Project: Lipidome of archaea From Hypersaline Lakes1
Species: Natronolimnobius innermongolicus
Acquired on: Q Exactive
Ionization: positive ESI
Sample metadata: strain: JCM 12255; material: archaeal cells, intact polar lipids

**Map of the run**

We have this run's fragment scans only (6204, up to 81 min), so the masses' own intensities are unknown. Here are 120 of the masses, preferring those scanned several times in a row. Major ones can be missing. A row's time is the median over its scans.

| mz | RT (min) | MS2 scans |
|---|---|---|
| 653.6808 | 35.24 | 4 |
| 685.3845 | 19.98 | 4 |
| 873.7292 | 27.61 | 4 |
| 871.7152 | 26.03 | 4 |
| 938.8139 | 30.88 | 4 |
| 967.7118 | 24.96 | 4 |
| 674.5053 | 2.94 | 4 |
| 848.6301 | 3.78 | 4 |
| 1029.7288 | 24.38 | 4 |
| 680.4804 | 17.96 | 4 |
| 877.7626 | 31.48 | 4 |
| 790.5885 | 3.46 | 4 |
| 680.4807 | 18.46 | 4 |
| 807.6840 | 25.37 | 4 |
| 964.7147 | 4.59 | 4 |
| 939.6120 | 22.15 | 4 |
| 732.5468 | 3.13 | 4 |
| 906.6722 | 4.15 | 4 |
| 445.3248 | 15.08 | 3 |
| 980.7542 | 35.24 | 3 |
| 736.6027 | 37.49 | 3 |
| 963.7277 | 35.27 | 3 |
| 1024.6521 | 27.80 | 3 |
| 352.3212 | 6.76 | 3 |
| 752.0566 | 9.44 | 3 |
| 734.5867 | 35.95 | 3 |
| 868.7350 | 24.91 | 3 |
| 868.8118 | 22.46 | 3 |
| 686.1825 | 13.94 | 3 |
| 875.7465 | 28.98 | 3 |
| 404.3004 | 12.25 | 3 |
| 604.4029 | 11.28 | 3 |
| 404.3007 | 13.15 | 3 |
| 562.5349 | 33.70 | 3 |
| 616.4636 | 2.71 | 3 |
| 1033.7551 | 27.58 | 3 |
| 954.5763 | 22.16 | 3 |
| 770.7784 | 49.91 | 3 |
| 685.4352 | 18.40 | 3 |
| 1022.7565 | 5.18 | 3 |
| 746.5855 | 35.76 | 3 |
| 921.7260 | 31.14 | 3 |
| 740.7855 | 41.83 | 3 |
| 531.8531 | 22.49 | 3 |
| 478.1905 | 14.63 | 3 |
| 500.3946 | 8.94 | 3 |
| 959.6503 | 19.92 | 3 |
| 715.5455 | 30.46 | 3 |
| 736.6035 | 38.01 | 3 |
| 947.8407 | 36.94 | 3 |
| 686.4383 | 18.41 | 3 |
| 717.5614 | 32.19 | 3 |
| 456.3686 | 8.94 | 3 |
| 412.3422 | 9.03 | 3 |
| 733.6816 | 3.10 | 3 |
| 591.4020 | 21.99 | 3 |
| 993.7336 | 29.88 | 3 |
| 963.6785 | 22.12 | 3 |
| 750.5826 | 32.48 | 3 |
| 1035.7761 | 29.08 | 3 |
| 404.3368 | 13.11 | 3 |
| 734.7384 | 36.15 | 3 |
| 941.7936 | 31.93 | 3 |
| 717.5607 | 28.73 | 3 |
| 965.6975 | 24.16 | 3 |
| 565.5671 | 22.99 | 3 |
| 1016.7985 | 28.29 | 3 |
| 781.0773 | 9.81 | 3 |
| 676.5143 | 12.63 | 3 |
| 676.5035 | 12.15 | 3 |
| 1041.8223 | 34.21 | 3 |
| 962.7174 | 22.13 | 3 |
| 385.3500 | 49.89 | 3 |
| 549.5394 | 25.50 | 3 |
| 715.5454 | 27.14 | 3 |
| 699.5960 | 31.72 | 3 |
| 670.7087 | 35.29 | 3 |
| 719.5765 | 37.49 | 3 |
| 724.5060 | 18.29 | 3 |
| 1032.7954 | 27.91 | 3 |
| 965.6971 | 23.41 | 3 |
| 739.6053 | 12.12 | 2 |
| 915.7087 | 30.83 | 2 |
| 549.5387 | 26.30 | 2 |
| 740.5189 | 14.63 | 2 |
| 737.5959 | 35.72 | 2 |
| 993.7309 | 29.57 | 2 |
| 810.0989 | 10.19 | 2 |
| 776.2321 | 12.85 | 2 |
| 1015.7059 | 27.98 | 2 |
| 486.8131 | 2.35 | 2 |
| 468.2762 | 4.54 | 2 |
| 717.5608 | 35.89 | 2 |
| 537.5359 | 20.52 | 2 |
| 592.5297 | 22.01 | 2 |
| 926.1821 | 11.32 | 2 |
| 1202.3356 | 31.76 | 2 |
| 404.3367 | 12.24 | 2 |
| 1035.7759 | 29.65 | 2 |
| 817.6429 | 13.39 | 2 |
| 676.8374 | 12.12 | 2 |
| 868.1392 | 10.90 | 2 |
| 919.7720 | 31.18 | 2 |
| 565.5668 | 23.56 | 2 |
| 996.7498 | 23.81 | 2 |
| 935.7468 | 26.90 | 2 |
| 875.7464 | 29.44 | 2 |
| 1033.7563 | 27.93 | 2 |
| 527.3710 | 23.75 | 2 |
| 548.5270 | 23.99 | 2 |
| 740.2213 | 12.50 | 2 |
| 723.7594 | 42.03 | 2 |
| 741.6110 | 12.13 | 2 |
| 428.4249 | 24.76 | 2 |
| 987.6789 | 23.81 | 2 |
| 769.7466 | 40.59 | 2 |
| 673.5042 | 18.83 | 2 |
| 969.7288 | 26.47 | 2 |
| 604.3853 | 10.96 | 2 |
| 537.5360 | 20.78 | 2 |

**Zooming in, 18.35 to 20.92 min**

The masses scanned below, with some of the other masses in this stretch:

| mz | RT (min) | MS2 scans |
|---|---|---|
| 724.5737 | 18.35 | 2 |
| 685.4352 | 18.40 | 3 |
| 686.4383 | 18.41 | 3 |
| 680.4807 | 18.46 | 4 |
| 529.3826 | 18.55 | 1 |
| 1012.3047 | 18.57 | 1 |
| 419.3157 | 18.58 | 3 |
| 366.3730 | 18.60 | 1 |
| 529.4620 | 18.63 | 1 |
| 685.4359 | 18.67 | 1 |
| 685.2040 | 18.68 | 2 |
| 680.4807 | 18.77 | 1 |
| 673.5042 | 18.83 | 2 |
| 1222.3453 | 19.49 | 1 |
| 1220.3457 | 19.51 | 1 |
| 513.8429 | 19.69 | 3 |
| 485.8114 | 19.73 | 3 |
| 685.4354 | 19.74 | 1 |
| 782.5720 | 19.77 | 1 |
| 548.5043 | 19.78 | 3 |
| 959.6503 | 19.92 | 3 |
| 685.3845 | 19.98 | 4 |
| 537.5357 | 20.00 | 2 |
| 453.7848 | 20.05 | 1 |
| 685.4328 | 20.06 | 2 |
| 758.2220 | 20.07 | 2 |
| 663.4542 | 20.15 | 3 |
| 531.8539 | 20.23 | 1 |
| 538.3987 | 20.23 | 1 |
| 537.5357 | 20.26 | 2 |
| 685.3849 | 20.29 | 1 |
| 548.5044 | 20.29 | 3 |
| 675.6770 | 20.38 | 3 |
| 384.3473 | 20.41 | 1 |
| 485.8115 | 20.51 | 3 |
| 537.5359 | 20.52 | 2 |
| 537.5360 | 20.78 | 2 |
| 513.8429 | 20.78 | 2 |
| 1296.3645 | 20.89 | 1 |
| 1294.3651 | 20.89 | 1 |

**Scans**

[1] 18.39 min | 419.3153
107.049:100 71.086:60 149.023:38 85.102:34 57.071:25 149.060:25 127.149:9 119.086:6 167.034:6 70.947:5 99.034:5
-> C26H43O4+; most likely C26H42O4 as [M+H]+. No structure assigned.
Peak assignments:
m/z 57.071 C4H9+
m/z 71.086 C5H11+
m/z 85.102 C6H13+
m/z 107.049 C7H7O+
m/z 119.086 C9H11+
m/z 127.149 C9H19+
m/z 149.023 C8H5O3+
m/z 149.060 C9H9O2+
m/z 167.034 C8H7O4+

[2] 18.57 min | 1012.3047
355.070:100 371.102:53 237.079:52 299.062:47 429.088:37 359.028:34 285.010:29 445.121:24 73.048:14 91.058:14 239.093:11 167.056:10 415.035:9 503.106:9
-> Likely siloxane background ion.

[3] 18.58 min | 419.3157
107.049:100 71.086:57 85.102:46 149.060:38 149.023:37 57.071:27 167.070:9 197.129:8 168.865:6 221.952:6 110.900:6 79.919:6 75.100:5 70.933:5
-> C26H43O4+; most likely C26H42O4 as [M+H]+. No structure assigned.
Peak assignments:
m/z 57.071 C4H9+
m/z 71.086 C5H11+
m/z 85.102 C6H13+
m/z 107.049 C7H7O+
m/z 149.023 C8H5O3+
m/z 149.060 C9H9O2+
m/z 167.070 C9H11O3+

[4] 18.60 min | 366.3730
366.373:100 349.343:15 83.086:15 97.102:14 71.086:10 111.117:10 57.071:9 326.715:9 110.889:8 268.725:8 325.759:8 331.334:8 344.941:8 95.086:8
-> Best ion formula, uncertain: C24H48NO+.

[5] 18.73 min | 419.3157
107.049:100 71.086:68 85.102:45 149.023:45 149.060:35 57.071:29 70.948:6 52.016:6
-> C26H43O4+; most likely C26H42O4 as [M+H]+. No structure assigned.
Peak assignments:
m/z 57.071 C4H9+
m/z 71.086 C5H11+
m/z 85.102 C6H13+
m/z 107.049 C7H7O+
m/z 149.060 C9H9O2+

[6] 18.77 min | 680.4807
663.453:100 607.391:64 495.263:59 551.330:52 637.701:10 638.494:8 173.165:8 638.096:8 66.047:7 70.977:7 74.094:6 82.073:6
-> Best ion formula, uncertain: C42H67NO4P+. This ion alone may not settle the call.

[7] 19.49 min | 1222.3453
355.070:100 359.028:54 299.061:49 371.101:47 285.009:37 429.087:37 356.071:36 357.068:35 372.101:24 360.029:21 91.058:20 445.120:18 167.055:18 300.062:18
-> Likely siloxane background ion.

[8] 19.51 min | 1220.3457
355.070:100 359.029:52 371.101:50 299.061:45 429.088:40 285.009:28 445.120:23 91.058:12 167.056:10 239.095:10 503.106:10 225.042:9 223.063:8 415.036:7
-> Likely siloxane background ion.

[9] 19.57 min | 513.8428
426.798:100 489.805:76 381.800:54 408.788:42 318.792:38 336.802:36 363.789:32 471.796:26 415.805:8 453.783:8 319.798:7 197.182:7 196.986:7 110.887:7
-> Likely inorganic or metal-containing ion.

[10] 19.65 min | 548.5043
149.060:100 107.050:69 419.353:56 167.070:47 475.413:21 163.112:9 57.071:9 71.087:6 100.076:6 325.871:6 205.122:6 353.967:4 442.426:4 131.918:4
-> [M+NH4]+ of C35H62O3; probably Irganox 1076, CCCCCCCCCCCCCCCCCCOC(=O)CCc1cc(C(C)(C)C)c(O)c(C(C)(C)C)c1 or a near isomer. Class: Fatty Acyls.
Peak assignments:
m/z 57.071 C4H9+
m/z 71.087 C5H11+
m/z 107.050 C7H7O+
m/z 149.060 C9H9O2+
m/z 163.112 C11H15O+
m/z 167.070 C9H11O3+
m/z 419.353 C27H47O3+

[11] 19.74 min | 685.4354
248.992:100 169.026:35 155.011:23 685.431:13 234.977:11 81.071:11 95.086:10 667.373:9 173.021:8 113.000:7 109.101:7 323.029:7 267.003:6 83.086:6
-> Best ion formula, uncertain: C42H63NaO4P+. This ion alone may not settle the call. Much of the strong signal is not assigned to this ion.

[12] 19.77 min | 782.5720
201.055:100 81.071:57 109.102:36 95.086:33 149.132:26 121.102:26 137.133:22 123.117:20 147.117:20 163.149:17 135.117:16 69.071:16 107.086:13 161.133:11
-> C51H76NO5+; most likely C51H72O5 as [M+NH4]+. No structure assigned. Class: Prenol lipids.
Peak assignments:
m/z 69.071 C5H9+
m/z 81.071 C6H9+
m/z 95.086 C7H11+
m/z 107.086 C8H11+
m/z 109.102 C8H13+
m/z 121.102 C9H13+
m/z 123.117 C9H15+
m/z 135.117 C10H15+
m/z 137.133 C10H17+
m/z 147.117 C11H15+
m/z 149.132 C11H17+
m/z 161.133 C12H17+
m/z 163.149 C12H19+
m/z 201.055 C12H9O3+

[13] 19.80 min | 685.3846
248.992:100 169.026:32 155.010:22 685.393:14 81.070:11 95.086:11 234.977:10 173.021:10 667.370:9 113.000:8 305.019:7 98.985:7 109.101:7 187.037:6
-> Low-mass fragments fit 109.101 C8H13+, 95.086 C7H11+, 81.070 C6H9+. Formula: undetermined. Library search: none.

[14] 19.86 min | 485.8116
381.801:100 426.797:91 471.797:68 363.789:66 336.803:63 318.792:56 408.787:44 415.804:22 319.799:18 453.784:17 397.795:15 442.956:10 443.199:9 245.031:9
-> Likely inorganic or metal-containing ion.

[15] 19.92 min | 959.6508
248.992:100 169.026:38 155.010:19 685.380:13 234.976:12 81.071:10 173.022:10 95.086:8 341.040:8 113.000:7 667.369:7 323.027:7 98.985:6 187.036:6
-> Low-mass fragments fit 95.086 C7H11+, 81.071 C6H9+. Formula: undetermined. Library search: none.

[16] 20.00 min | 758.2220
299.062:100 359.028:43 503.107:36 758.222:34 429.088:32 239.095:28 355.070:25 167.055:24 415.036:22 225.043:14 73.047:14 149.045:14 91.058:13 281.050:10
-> Likely siloxane background ion.

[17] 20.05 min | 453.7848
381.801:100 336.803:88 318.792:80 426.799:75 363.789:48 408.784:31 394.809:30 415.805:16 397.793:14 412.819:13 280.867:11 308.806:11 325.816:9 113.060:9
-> Likely inorganic or metal-containing ion.

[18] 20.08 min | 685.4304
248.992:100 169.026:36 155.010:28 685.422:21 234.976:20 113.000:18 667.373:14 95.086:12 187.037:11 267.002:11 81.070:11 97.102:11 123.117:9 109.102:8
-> Low-mass fragments fit 123.117 C9H15+, 109.102 C8H13+, 97.102 C7H13+, 95.086 C7H11+, 81.070 C6H9+. Formula: undetermined. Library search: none.

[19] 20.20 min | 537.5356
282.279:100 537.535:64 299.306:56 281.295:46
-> Composition C34H69N2O2+; not identified further. This scan alone may not settle the call.

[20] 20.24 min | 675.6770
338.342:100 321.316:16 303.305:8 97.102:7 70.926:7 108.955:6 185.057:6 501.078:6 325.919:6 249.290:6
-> Composition C44H87N2O2+; not identified further.

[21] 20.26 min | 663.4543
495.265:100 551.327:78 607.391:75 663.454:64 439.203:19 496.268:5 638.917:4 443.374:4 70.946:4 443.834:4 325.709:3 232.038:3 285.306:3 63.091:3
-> Best ion formula, uncertain: C42H64O4P+. This spectrum alone may not be enough to confirm it.

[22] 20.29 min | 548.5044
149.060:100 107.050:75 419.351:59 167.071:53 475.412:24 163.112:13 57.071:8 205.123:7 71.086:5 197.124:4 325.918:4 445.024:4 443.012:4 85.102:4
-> [M+NH4]+ of C35H62O3; probably Irganox 1076, CCCCCCCCCCCCCCCCCCOC(=O)CCc1cc(C(C)(C)C)c(O)c(C(C)(C)C)c1 or a near isomer. Class: Fatty Acyls.
Peak assignments:
m/z 57.071 C4H9+
m/z 71.086 C5H11+
m/z 107.050 C7H7O+
m/z 149.060 C9H9O2+
m/z 163.112 C11H15O+
m/z 167.071 C9H11O3+
m/z 205.123 C13H17O2+

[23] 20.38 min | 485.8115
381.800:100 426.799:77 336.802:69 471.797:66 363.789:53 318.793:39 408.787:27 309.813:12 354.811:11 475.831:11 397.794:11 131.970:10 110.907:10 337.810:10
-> Likely inorganic or metal-containing ion.

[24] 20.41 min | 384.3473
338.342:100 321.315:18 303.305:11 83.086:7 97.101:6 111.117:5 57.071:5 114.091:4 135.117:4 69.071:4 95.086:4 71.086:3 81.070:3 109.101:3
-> Composition C23H46NO3+; not identified further.

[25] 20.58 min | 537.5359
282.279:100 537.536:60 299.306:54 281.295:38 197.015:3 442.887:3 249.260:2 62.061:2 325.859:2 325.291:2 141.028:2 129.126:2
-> Best ion formula, uncertain: C34H69N2O2+. This spectrum alone may not be enough to confirm it.

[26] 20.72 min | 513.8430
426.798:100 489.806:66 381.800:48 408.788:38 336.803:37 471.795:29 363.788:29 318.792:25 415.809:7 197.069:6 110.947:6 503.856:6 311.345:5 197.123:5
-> Likely inorganic or metal-containing ion.

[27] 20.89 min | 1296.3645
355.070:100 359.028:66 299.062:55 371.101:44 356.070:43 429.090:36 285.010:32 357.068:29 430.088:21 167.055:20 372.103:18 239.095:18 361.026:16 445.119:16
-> Likely siloxane background ion.

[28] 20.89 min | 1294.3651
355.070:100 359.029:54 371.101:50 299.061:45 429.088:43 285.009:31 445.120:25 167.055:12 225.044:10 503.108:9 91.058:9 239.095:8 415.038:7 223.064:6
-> Likely siloxane background ion.

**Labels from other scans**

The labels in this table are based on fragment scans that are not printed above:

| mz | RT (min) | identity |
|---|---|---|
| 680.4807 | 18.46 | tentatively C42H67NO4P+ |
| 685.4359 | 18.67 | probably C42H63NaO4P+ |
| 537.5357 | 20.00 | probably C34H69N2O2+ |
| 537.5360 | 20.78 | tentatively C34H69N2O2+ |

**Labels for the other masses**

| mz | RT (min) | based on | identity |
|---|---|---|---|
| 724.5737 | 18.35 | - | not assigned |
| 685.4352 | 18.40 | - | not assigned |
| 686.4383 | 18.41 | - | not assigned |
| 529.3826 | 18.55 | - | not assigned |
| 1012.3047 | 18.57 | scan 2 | probably a siloxane background ion |
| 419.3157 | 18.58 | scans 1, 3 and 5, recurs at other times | probably C26H42O4 [M+H]+ (perhaps background, or a peak's tail) |
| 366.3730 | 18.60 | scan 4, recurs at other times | tentatively C24H48NO+ (perhaps background, or a peak's tail) |
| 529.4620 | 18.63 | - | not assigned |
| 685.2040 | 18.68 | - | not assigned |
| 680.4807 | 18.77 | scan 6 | tentatively C42H67NO4P+ |
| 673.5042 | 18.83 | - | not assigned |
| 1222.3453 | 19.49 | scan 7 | probably a siloxane background ion |
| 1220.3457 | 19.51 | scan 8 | probably a siloxane background ion |
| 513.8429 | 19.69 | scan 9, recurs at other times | probably an inorganic or metal-containing ion (perhaps background, or a peak's tail) |
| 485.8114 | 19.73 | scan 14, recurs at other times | probably an inorganic or metal-containing ion (perhaps background, or a peak's tail) |
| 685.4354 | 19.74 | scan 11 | tentatively C42H63NaO4P+ (the spectrum may be mixed) |
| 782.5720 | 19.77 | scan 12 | probably C51H72O5 [M+NH4]+ |
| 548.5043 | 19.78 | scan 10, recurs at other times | likely Irganox 1076 or an isomer, C35H62O3 [M+NH4]+, usually a lab contaminant (perhaps background, or a peak's tail) |
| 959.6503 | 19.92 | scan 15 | not assigned |
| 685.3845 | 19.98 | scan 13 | not assigned |
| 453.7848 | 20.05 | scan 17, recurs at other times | probably an inorganic or metal-containing ion (perhaps background, or a peak's tail) |
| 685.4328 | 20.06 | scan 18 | not assigned |
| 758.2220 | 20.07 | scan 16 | probably a siloxane background ion |
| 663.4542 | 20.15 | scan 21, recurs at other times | tentatively C42H64O4P+ (perhaps background, or a peak's tail) |
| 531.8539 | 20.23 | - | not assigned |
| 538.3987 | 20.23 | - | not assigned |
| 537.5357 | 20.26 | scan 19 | probably C34H69N2O2+ |
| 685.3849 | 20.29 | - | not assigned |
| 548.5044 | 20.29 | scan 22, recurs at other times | likely Irganox 1076 or an isomer, C35H62O3 [M+NH4]+, usually a lab contaminant (perhaps background, or a peak's tail) |
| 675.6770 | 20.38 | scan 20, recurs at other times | probably C44H87N2O2+ (perhaps background, or a peak's tail) |
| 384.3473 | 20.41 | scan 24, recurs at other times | probably C23H46NO3+ (perhaps background, or a peak's tail) |
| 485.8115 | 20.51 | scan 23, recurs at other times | probably an inorganic or metal-containing ion (perhaps background, or a peak's tail) |
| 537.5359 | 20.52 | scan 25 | tentatively C34H69N2O2+ |
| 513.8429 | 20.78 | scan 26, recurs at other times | probably an inorganic or metal-containing ion (perhaps background, or a peak's tail) |
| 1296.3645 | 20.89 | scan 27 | probably a siloxane background ion |
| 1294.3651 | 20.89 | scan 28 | probably a siloxane background ion |